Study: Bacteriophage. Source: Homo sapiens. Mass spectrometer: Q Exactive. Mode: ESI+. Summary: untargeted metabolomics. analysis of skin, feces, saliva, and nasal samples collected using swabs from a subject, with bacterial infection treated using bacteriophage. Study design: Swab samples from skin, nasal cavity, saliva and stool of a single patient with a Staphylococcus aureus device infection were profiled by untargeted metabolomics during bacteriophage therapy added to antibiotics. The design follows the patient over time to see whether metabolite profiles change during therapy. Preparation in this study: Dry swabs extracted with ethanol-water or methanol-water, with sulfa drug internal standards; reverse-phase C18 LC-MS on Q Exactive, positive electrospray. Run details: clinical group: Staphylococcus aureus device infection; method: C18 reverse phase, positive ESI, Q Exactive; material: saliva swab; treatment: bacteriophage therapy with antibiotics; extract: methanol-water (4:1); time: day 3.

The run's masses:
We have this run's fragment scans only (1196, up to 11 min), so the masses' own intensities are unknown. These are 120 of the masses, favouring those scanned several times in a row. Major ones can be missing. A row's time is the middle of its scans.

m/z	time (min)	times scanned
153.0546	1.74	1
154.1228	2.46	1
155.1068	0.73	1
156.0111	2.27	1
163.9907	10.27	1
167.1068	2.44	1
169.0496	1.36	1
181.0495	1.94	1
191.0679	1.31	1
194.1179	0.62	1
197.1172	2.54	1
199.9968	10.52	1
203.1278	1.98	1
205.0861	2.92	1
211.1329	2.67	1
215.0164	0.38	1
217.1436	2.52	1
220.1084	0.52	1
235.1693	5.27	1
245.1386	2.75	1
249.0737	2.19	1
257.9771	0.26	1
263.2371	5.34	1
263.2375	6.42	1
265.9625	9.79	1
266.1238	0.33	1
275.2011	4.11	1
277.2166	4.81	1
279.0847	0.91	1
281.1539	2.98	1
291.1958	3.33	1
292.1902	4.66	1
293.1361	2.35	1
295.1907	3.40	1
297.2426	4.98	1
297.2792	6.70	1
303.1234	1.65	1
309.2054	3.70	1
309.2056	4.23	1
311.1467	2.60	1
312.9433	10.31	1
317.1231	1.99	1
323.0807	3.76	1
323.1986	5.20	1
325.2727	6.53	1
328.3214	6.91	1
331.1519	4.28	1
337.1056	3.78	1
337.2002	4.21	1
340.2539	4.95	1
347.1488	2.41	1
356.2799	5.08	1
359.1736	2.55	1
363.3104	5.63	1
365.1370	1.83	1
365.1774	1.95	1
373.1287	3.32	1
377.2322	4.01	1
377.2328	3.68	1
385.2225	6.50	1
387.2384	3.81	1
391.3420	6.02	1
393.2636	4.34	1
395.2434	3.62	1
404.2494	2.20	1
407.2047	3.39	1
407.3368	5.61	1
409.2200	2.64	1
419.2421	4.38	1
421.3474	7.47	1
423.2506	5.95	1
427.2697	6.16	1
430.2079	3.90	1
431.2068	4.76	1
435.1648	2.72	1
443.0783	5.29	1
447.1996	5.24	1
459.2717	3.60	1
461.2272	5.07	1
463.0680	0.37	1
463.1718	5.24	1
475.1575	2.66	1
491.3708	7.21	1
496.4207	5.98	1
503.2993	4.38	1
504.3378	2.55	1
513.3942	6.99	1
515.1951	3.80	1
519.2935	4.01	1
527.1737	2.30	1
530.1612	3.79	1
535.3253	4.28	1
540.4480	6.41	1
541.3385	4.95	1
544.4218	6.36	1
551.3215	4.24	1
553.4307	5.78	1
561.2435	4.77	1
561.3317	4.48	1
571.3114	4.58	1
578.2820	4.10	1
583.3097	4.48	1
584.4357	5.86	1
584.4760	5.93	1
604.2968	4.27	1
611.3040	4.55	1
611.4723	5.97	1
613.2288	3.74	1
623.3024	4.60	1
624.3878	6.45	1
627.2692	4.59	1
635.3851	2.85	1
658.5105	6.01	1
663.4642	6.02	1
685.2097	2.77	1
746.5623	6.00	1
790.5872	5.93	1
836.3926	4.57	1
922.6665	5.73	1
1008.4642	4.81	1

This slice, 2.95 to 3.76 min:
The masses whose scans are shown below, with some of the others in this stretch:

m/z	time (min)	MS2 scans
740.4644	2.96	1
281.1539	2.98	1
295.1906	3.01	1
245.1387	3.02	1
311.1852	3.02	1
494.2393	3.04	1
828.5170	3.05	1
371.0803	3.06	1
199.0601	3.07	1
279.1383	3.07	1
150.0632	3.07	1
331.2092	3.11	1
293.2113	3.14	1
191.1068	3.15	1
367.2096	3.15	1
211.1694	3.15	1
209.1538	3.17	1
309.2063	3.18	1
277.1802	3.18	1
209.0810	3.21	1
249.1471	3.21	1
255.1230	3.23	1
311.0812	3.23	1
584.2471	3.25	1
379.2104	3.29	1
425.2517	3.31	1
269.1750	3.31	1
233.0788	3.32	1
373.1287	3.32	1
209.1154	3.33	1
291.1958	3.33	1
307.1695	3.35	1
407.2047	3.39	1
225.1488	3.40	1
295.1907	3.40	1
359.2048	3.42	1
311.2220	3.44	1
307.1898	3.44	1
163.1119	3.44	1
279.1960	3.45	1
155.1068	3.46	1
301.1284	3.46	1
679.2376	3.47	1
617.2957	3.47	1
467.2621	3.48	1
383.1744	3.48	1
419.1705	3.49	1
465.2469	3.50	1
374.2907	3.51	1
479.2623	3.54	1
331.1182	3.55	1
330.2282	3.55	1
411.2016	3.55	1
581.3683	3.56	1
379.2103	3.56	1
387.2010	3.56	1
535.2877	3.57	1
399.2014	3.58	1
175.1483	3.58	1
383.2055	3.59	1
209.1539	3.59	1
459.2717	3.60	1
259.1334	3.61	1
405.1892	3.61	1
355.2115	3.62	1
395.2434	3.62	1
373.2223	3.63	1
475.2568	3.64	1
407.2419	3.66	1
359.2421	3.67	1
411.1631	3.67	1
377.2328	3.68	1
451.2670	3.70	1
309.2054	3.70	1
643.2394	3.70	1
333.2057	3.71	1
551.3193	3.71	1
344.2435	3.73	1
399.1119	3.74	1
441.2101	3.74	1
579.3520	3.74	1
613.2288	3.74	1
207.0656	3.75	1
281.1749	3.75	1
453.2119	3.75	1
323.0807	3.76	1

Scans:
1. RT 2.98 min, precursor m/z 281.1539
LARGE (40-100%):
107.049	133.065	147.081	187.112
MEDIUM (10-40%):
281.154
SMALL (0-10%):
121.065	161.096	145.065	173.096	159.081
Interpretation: Ion formula C19H21O2+; adduct and structure open.
Peak formulas, by exact mass: 107.049: C7H7O+ (loss of C12H14O) | 121.065: C8H9O+ (loss of C11H12O) | 133.065: C9H9O+ (loss of C10H12O) | 145.065: C10H9O+ (loss of C9H12O) | 147.081: C10H11O+ (loss of C9H10O) | 161.096: C11H13O+ (loss of C8H8O) | 187.112: C13H15O+ (loss of C6H6O) | 281.154: C19H21O2+ precursor

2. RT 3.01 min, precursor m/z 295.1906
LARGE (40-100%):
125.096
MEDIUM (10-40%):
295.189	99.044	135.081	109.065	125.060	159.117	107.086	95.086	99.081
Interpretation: Likely formula C17H26O4 ([M+H]+, ion C17H27O4+).
Peak formulas, by exact mass: 95.086: C7H11+ | 99.044: C5H7O2+ (loss of C12H20O2) | 99.081: C6H11O+ (loss of C11H16O3) | 107.086: C8H11+ (loss of C9H16O4) | 109.065: C7H9O+ (loss of C10H18O3) | 125.060: C7H9O2+ (loss of C10H18O2) | 125.096: C8H13O+ (loss of C9H14O3) | 135.081: C9H11O+ (loss of C8H16O3) | 159.117: C12H15+ (loss of C5H12O4) | 295.189: C17H27O4+ precursor

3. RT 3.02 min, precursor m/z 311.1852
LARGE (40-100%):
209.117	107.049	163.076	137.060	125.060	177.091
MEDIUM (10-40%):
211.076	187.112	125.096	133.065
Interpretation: Ion formula probably C17H27O5+. This ion alone may not settle the call.
Peak formulas, by exact mass: 107.049: C7H7O+ | 125.060: C7H9O2+ (loss of C10H18O3) | 125.096: C8H13O+ (loss of C9H14O4) | 133.065: C9H9O+ (loss of C8H18O4) | 137.060: C8H9O2+ (loss of C9H18O3) | 163.076: C10H11O2+ (loss of C7H16O3) | 177.091: C11H13O2+ (loss of C6H14O3) | 209.117: C12H17O3+ (loss of C5H10O2)

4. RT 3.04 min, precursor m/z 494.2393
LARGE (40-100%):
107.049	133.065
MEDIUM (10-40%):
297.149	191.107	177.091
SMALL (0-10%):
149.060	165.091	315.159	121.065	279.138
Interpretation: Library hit: 1,7-bis(4-hydroxyphenyl)-5-[(2R,3R,4S,5S,6R)-3,4,5-trihydroxy-6-(hydroxymethyl)oxan-2-yl]oxyheptan-3-one; C25H32O9; [M+NH4]+; O=C(CCc1ccc(O)cc1)CC(CCc1ccc(O)cc1)OC1OC(CO)C(O)C(O)C1O. Isomers are not excluded. Belongs to Phenylpropanoids and polyketides > Diarylheptanoids.
Peak formulas, by exact mass: 107.049: C7H7O+ | 121.065: C8H9O+ | 133.065: C9H9O+ | 149.060: C9H9O2+ | 165.091: C10H13O2+ | 177.091: C11H13O2+ | 191.107: C12H15O2+ | 297.149: C19H21O3+ (loss of C6H15NO6) | 315.159: C19H23O4+ (loss of C6H13NO5)

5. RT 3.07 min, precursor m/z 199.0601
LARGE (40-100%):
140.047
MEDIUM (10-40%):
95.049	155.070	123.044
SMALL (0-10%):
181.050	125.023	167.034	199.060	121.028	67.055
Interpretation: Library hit: Syringic acid; C9H10O5; [M+H]+; COc1cc(C(=O)O)cc(OC)c1O. No standard was run, so an isomer is possible. Belongs to Benzenoids > Benzene and substituted derivatives.
Peak formulas, by exact mass: 67.055: C5H7+ (loss of C4H4O5) | 95.049: C6H7O+ (loss of C3H4O4) | 121.028: C7H5O2+ (loss of C2H6O3) | 123.044: C7H7O2+ (loss of C2H4O3) | 125.023: C6H5O3+ (loss of C3H6O2) | 140.047: C7H8O3+• | 155.070: C8H11O3+ (loss of CO2) | 167.034: C8H7O4+ (loss of CH4O) | 181.050: C9H9O4+ (loss of H2O) | 199.060: C9H11O5+ precursor

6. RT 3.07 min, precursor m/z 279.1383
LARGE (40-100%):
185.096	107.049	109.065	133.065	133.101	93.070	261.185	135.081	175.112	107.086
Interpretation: Ion formula C19H19O2+; adduct and structure open.
Peak formulas, by exact mass: 93.070: C7H9+ (loss of C12H10O2) | 107.049: C7H7O+ (loss of C12H12O) | 107.086: C8H11+ (loss of C11H8O2) | 109.065: C7H9O+ (loss of C12H10O) | 133.065: C9H9O+ (loss of C10H10O) | 133.101: C10H13+ (loss of C9H6O2) | 135.081: C9H11O+ (loss of C10H8O) | 175.112: C12H15O+ (loss of C7H4O) | 185.096: C13H13O+ (loss of C6H6O)

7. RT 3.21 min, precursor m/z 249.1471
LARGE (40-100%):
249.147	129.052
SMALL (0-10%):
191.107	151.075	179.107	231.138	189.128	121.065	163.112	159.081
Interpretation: Low-mass fragments fit 163.112 C11H15O+, 121.065 C8H9O+. Formula: undetermined. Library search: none.

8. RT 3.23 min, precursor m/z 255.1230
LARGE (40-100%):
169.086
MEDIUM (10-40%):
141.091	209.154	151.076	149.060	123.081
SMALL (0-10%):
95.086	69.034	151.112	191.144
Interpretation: Likely formula C13H18O5 ([M+H]+, ion C13H19O5+).
Peak formulas, by exact mass: 69.034: C4H5O+ (loss of C9H14O4) | 95.086: C7H11+ (loss of C6H8O5) | 123.081: C8H11O+ (loss of C5H8O4) | 141.091: C8H13O2+ (loss of C5H6O3) | 149.060: C9H9O2+ (loss of C4H10O3) | 151.076: C9H11O2+ (loss of C4H8O3) | 169.086: C9H13O3+ (loss of C4H6O2)

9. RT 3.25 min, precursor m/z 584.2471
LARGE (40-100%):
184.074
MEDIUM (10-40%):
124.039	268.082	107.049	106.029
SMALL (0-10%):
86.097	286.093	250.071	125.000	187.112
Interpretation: Low-mass fragments fit 124.039 C6H6NO2+, 107.049 C7H7O+, 86.097 C5H12N+. Ranked ion formulas (unconfirmed): C24H43NO13P+ 0.42; C29H39NNaO10+ 0.15. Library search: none.

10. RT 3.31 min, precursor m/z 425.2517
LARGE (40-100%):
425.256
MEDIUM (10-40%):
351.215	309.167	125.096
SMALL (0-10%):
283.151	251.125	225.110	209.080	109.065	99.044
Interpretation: Low-mass fragments fit 125.096 C8H13O+, 109.065 C7H9O+, 99.044 C5H7O2+. Ranked ion formulas (unconfirmed): C21H38NaO7+ 0.19. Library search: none.

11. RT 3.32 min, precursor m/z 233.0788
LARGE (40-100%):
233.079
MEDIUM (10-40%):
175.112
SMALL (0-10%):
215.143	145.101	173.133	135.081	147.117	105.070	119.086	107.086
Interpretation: Ion formula probably C11H14NaO4+.
Peak formulas, by exact mass: 105.070: C8H9+ (loss of C3H5NaO4) | 107.086: C8H11+ (loss of C3H3NaO4) | 119.086: C9H11+ (loss of C2H3NaO4) | 135.081: C9H11O+ (loss of C2H3NaO3) | 233.079: C11H14NaO4+ precursor

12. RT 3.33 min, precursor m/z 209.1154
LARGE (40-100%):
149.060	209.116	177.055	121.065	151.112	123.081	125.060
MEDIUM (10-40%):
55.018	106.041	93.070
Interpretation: Ion formula probably C10H18NaO3+. This spectrum alone may not be enough to confirm it.
Peak formulas, by exact mass: 55.018: C3H3O+ (loss of C7H15NaO2) | 93.070: C7H9+ | 121.065: C8H9O+ | 123.081: C8H11O+ | 125.060: C7H9O2+ | 151.112: C10H15O+ | 209.116: C10H18NaO3+ precursor

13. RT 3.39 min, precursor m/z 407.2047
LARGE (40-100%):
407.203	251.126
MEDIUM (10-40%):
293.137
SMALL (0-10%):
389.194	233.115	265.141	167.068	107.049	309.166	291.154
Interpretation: Ion formula probably C20H32NaO7+. A better scan would help confirm this.
Peak formulas, by exact mass: 167.068: C7H12NaO3+ | 233.115: C12H18NaO3+ (loss of C8H14O4) | 251.126: C12H20NaO4+ (loss of C8H12O3) | 265.141: C13H22NaO4+ (loss of C7H10O3) | 293.137: C14H22NaO5+ (loss of C6H10O2) | 389.194: C20H30NaO6+ (loss of H2O) | 407.203: C20H32NaO7+ precursor

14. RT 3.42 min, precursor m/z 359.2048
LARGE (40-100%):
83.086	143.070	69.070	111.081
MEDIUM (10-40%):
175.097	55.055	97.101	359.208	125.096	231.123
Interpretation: Likely formula C18H30O7 ([M+H]+, ion C18H31O7+).
Ranked candidates for C18H30O7 [M+H]+: 0.13 9-[(8-carboxyoctanoyl)oxy]-9-oxononanoic acid, O=C(O)CCCCCCCC(=O)OC(=O)CCCCCCCC(=O)O | 0.87 not listed
Peak formulas, by exact mass: 55.055: C4H7+ | 69.070: C5H9+ | 83.086: C6H11+ | 97.101: C7H13+ | 111.081: C7H11O+ | 125.096: C8H13O+ | 143.070: C7H11O3+ | 175.097: C8H15O4+ (loss of C10H16O3) | 231.123: C11H19O5+ (loss of C7H12O2) | 359.208: C18H31O7+ precursor

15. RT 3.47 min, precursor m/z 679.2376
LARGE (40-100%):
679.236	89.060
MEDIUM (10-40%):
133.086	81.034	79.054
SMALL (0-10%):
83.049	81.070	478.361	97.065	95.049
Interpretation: Low-mass fragments fit 133.086 C6H13O3+, 97.065 C6H9O+, 95.049 C6H7O+, 89.060 C4H9O2+, 83.049 C5H7O+, 81.070 C6H9+, 81.034 C5H5O+, 79.054 C6H7+. Ranked ion formulas (unconfirmed): C36H39O13+ 0.22; C29H44O16P+ 0.14. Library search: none.

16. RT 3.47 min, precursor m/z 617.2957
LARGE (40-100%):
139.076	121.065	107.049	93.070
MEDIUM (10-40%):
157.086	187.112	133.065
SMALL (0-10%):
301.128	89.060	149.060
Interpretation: Ion formula probably C33H45O11+.
Peak formulas, by exact mass: 89.060: C4H9O2+ | 93.070: C7H9+ | 107.049: C7H7O+ | 121.065: C8H9O+ | 133.065: C9H9O+ | 139.076: C8H11O2+ | 149.060: C9H9O2+ | 157.086: C8H13O3+ | 187.112: C13H15O+ | 301.128: C14H21O7+

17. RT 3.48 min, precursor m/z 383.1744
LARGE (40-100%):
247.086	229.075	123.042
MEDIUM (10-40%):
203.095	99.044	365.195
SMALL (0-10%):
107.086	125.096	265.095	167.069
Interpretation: Low-mass fragments fit 125.096 C8H13O+, 107.086 C8H11+, 99.044 C5H7O2+. Formula: undetermined. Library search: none.

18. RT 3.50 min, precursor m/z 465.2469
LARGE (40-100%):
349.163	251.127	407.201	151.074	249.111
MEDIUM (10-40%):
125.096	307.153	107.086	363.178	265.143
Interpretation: Ion formula probably C23H38NaO8+.
Peak formulas, by exact mass: 107.086: C8H11+ | 125.096: C8H13O+ | 151.074: C7H12NaO2+ | 249.111: C12H18NaO4+ | 265.143: C15H21O4+ | 307.153: C15H24NaO5+ (loss of C8H14O3) | 349.163: C17H26NaO6+ (loss of C6H12O2) | 363.178: C18H28NaO6+ (loss of C5H10O2)

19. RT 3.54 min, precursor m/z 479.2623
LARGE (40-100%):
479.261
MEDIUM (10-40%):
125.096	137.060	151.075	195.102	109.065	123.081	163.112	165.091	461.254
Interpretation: Ion formula probably C24H40NaO8+. A better scan would help confirm this.
Peak formulas, by exact mass: 109.065: C7H9O+ | 123.081: C8H11O+ | 125.096: C8H13O+ | 137.060: C8H9O2+ | 151.075: C9H11O2+ | 163.112: C11H15O+ | 165.091: C10H13O2+ | 195.102: C11H15O3+ | 479.261: C24H40NaO8+ precursor

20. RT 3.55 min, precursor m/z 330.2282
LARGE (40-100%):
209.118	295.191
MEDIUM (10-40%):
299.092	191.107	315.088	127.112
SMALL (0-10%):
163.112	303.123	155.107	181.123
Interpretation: Likely formula C17H28O5 ([M+NH4]+, ion C17H32NO5+). Some main peaks are unassigned, so the spectrum may be mixed.

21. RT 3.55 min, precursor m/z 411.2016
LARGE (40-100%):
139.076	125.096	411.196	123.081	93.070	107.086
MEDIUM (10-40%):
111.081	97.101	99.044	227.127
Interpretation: Ranked ion formulas (unconfirmed): C21H31O8+ 0.90. If right, neutral C21H30O8, [M+H]+. Under C21H31O8+: assigned product ions: 227.127 C12H19O4+, 139.076 C8H11O2+, 125.096 C8H13O+, 123.081 C8H11O+, 111.081 C7H11O+, 107.086 C8H11+, 99.044 C5H7O2+, 97.101 C7H13+, 93.070 C7H9+. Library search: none.

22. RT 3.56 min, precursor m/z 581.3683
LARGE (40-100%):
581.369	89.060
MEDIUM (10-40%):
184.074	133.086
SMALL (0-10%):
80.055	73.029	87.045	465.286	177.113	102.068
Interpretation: Low-mass fragments fit 133.086 C6H13O3+, 89.060 C4H9O2+, 87.045 C4H7O2+, 73.029 C3H5O2+. Formula: undetermined. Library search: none.

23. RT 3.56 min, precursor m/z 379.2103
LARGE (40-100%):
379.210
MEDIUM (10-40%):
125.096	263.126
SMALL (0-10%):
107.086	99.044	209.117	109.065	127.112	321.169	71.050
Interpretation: Ion formula probably C19H32NaO6+. A better scan would help confirm this.
Peak formulas, by exact mass: 71.050: C4H7O+ | 99.044: C5H7O2+ | 107.086: C8H11+ | 109.065: C7H9O+ | 125.096: C8H13O+ | 127.112: C8H15O+ | 209.117: C12H17O3+ (loss of C7H15NaO3) | 263.126: C13H20NaO4+ (loss of C6H12O2) | 379.210: C19H32NaO6+ precursor

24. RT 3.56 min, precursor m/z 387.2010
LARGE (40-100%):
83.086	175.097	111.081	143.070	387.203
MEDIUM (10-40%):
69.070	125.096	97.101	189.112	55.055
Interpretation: Ion formula probably C19H31O8+.
Peak formulas, by exact mass: 55.055: C4H7+ | 69.070: C5H9+ | 83.086: C6H11+ | 97.101: C7H13+ | 111.081: C7H11O+ | 125.096: C8H13O+ | 143.070: C7H11O3+ | 175.097: C8H15O4+ | 189.112: C9H17O4+ (loss of C10H14O4) | 387.203: C19H31O8+ precursor

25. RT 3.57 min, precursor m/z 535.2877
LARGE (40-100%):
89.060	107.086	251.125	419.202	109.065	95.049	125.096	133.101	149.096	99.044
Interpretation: Ion formula probably C27H44NaO9+. A better scan would help confirm this.
Peak formulas, by exact mass: 89.060: C4H9O2+ | 95.049: C6H7O+ | 99.044: C5H7O2+ | 107.086: C8H11+ | 109.065: C7H9O+ | 125.096: C8H13O+ | 133.101: C10H13+ | 149.096: C10H13O+ | 251.125: C12H20NaO4+

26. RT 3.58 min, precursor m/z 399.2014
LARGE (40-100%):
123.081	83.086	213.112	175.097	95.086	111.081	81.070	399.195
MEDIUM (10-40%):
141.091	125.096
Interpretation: Ion formula probably C20H31O8+.
Peak formulas, by exact mass: 81.070: C6H9+ | 83.086: C6H11+ | 95.086: C7H11+ | 111.081: C7H11O+ | 123.081: C8H11O+ | 125.096: C8H13O+ | 141.091: C8H13O2+ | 175.097: C8H15O4+ | 213.112: C11H17O4+ (loss of C9H14O4)

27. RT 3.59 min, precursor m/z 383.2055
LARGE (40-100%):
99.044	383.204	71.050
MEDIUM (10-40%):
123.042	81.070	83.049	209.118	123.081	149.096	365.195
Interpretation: Ion formula probably C18H32NaO7+. This ion alone may not settle the call.
Peak formulas, by exact mass: 71.050: C4H7O+ | 81.070: C6H9+ | 83.049: C5H7O+ | 99.044: C5H7O2+ | 123.042: C5H8NaO2+ | 123.081: C8H11O+ | 149.096: C10H13O+ | 209.118: C12H17O3+ | 365.195: C18H30NaO6+ (loss of H2O) | 383.204: C18H32NaO7+ precursor

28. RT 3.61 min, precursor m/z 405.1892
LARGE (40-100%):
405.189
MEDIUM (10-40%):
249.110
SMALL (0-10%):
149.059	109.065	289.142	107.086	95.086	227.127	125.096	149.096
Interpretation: Likely formula C20H30O7 ([M+Na]+, ion C20H30NaO7+).
Ranked candidates for C20H30O7 [M+Na]+: 0.33 Botcinin I, CCCCC(=O)C=CC(=O)OC1C(C)OC2(C)C(O)C(C)C(=O)OC2C1C | 0.67 not listed
Peak formulas, by exact mass: 95.086: C7H11+ | 107.086: C8H11+ | 109.065: C7H9O+ | 125.096: C8H13O+ | 149.059: C9H9O2+ | 149.096: C10H13O+ | 227.127: C12H19O4+ (loss of C8H11NaO3) | 249.110: C12H18NaO4+ (loss of C8H12O3) | 289.142: C15H22NaO4+ (loss of C5H8O3) | 405.189: C20H30NaO7+ precursor

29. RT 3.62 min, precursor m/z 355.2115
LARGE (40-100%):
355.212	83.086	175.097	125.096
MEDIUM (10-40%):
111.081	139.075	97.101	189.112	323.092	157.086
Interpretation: Ion formula probably C19H31O6+.
Peak formulas, by exact mass: 83.086: C6H11+ | 97.101: C7H13+ | 111.081: C7H11O+ | 125.096: C8H13O+ | 139.075: C8H11O2+ | 157.086: C8H13O3+ (loss of C11H18O3) | 175.097: C8H15O4+ (loss of C11H16O2) | 189.112: C9H17O4+ (loss of C10H14O2) | 355.212: C19H31O6+ precursor

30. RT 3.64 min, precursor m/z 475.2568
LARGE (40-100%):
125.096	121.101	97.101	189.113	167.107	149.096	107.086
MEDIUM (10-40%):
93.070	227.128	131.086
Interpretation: Low-mass fragments fit 149.096 C10H13O+, 131.086 C10H11+, 125.096 C8H13O+, 121.101 C9H13+, 107.086 C8H11+, 97.101 C7H13+, 93.070 C7H9+. Formula: undetermined. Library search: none.

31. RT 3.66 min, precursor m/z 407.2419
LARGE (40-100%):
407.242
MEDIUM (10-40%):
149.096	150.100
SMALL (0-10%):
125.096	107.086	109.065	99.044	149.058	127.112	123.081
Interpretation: Ion formula probably C21H36NaO6+. A better scan would help confirm this.
Peak formulas, by exact mass: 99.044: C5H7O2+ | 107.086: C8H11+ | 109.065: C7H9O+ | 123.081: C8H11O+ | 125.096: C8H13O+ | 127.112: C8H15O+ | 149.058: C7H10NaO2+ | 149.096: C10H13O+ | 407.242: C21H36NaO6+ precursor

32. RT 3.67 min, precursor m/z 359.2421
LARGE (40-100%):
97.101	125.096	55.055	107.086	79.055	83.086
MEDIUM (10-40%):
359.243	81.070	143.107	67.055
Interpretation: Low-mass fragments fit 143.107 C8H15O2+, 125.096 C8H13O+, 107.086 C8H11+, 97.101 C7H13+, 83.086 C6H11+, 81.070 C6H9+, 79.055 C6H7+, 67.055 C5H7+, 55.055 C4H7+. Ranked ion formulas (unconfirmed): C19H35O6+ 0.47. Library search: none.

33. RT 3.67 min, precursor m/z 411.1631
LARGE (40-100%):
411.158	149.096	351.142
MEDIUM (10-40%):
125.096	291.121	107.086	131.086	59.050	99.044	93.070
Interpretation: Neutral losses: C2H4O2 to 351.142. Low-mass fragments fit 149.096 C10H13O+, 131.086 C10H11+, 125.096 C8H13O+, 107.086 C8H11+, 99.044 C5H7O2+, 93.070 C7H9+, 59.050 C3H7O+. Ranked ion formulas (unconfirmed): C18H28NaO9+ 0.36; C24H27O4S+ 0.20. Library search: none. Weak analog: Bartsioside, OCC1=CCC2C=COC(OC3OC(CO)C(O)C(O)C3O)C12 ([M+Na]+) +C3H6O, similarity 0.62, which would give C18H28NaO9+.

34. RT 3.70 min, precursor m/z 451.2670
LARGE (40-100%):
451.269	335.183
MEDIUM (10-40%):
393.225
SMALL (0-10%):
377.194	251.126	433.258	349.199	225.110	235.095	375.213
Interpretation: Ion formula probably C23H40NaO7+. A better scan would help confirm this.
Peak formulas, by exact mass: 225.110: C10H18NaO4+ | 251.126: C12H20NaO4+ | 335.183: C17H28NaO5+ (loss of C6H12O2) | 349.199: C18H30NaO5+ (loss of C5H10O2) | 377.194: C19H30NaO6+ (loss of C4H10O) | 393.225: C20H34NaO6+ (loss of C3H6O) | 451.269: C23H40NaO7+ precursor

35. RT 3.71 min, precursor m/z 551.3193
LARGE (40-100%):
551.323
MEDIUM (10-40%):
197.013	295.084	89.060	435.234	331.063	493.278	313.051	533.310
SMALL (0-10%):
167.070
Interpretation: Neutral losses: H2O to 533.310. Low-mass fragments fit 89.060 C4H9O2+. Formula: undetermined. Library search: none.

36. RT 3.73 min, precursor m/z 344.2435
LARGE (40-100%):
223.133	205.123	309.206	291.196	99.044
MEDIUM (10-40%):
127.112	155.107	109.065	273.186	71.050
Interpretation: Likely formula C18H30O5 ([M+NH4]+, ion C18H34NO5+).
Peak formulas, by exact mass: 71.050: C4H7O+ | 99.044: C5H7O2+ | 109.065: C7H9O+ | 127.112: C8H15O+ | 155.107: C9H15O2+ (loss of C9H19NO3) | 273.186: C18H25O2+ | 291.196: C18H27O3+ (loss of 2 H2O + NH3) | 309.206: C18H29O4+ (loss of H2O + NH3)

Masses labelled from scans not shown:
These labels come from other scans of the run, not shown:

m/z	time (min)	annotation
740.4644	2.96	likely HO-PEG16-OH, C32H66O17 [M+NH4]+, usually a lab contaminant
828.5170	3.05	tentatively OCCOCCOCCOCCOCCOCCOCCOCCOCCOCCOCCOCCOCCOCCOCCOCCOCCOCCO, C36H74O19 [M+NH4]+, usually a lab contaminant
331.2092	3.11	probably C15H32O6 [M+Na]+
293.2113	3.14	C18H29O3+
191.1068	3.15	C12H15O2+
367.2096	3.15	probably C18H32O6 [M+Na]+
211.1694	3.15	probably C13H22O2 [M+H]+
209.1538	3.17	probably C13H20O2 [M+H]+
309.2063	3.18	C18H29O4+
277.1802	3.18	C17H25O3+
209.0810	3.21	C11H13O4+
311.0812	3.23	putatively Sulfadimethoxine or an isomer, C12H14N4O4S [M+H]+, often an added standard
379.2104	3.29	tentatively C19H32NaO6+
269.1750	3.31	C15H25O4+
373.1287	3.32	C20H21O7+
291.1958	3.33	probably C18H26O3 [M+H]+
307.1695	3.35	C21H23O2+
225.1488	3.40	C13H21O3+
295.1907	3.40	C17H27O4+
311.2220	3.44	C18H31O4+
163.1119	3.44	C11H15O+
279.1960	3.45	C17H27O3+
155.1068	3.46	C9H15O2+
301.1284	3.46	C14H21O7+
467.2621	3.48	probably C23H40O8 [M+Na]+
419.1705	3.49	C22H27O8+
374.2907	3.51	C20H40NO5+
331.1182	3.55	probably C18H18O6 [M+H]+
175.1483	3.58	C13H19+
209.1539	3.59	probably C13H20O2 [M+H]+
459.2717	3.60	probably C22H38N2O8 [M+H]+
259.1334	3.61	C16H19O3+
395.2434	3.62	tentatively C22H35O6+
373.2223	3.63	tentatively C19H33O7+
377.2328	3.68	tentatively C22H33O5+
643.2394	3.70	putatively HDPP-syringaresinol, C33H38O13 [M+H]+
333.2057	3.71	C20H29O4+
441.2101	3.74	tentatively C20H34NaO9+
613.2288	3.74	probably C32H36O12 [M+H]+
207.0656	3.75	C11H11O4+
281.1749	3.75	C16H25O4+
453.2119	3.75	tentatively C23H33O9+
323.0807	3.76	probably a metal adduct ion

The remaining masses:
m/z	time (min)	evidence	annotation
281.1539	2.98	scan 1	C19H21O2+
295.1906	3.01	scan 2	probably C17H26O4 [M+H]+
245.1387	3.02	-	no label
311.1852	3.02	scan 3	tentatively C17H27O5+
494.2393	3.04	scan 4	putatively 1,7-bis(4-hydroxyphenyl)-5-[(2R,3R,4S,5S,6R)-3,4,5-trihydroxy-6-(hydroxymethyl)oxan-2-yl]oxyheptan-3-one or an isomer, C25H32O9 [M+NH4]+
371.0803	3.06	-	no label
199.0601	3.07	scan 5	putatively Syringic acid, C9H10O5 [M+H]+
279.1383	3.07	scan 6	C19H19O2+
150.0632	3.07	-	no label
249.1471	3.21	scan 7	no label
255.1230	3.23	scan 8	probably C13H18O5 [M+H]+
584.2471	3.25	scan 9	no label
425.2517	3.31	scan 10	no label
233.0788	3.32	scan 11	tentatively C11H14NaO4+
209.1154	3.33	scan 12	tentatively C10H18NaO3+
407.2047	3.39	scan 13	tentatively C20H32NaO7+
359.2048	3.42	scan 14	probably C18H30O7 [M+H]+
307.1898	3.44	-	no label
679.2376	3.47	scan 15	no label
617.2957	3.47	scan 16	tentatively C33H45O11+
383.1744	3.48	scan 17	no label
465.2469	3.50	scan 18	tentatively C23H38NaO8+
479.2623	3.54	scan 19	tentatively C24H40NaO8+
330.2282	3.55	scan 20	probably C17H28O5 [M+NH4]+ (the spectrum may be mixed)
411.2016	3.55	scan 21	no label
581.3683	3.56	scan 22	no label
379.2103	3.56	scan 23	tentatively C19H32NaO6+
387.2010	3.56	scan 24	tentatively C19H31O8+
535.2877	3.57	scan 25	tentatively C27H44NaO9+
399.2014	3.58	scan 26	tentatively C20H31O8+
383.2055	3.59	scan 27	tentatively C18H32NaO7+
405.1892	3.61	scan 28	probably C20H30O7 [M+Na]+
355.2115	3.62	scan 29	tentatively C19H31O6+
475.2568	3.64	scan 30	no label
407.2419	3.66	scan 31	tentatively C21H36NaO6+
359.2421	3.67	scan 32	no label
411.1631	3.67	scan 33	no label
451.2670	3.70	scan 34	tentatively C23H40NaO7+
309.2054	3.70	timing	probably [M+H-H2O]+ of the molecule that gives 344.2435 (C18H30O5)
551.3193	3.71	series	likely an ethoxylated polymer, one of a series with steps of C2H4O
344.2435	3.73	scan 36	probably C18H30O5 [M+NH4]+
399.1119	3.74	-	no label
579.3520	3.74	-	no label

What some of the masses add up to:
- At 3.73 min, 2 masses probably come from one molecule, C18H30O5: 344.2435 [M+NH4]+ and 309.2054 [M+H-H2O]+.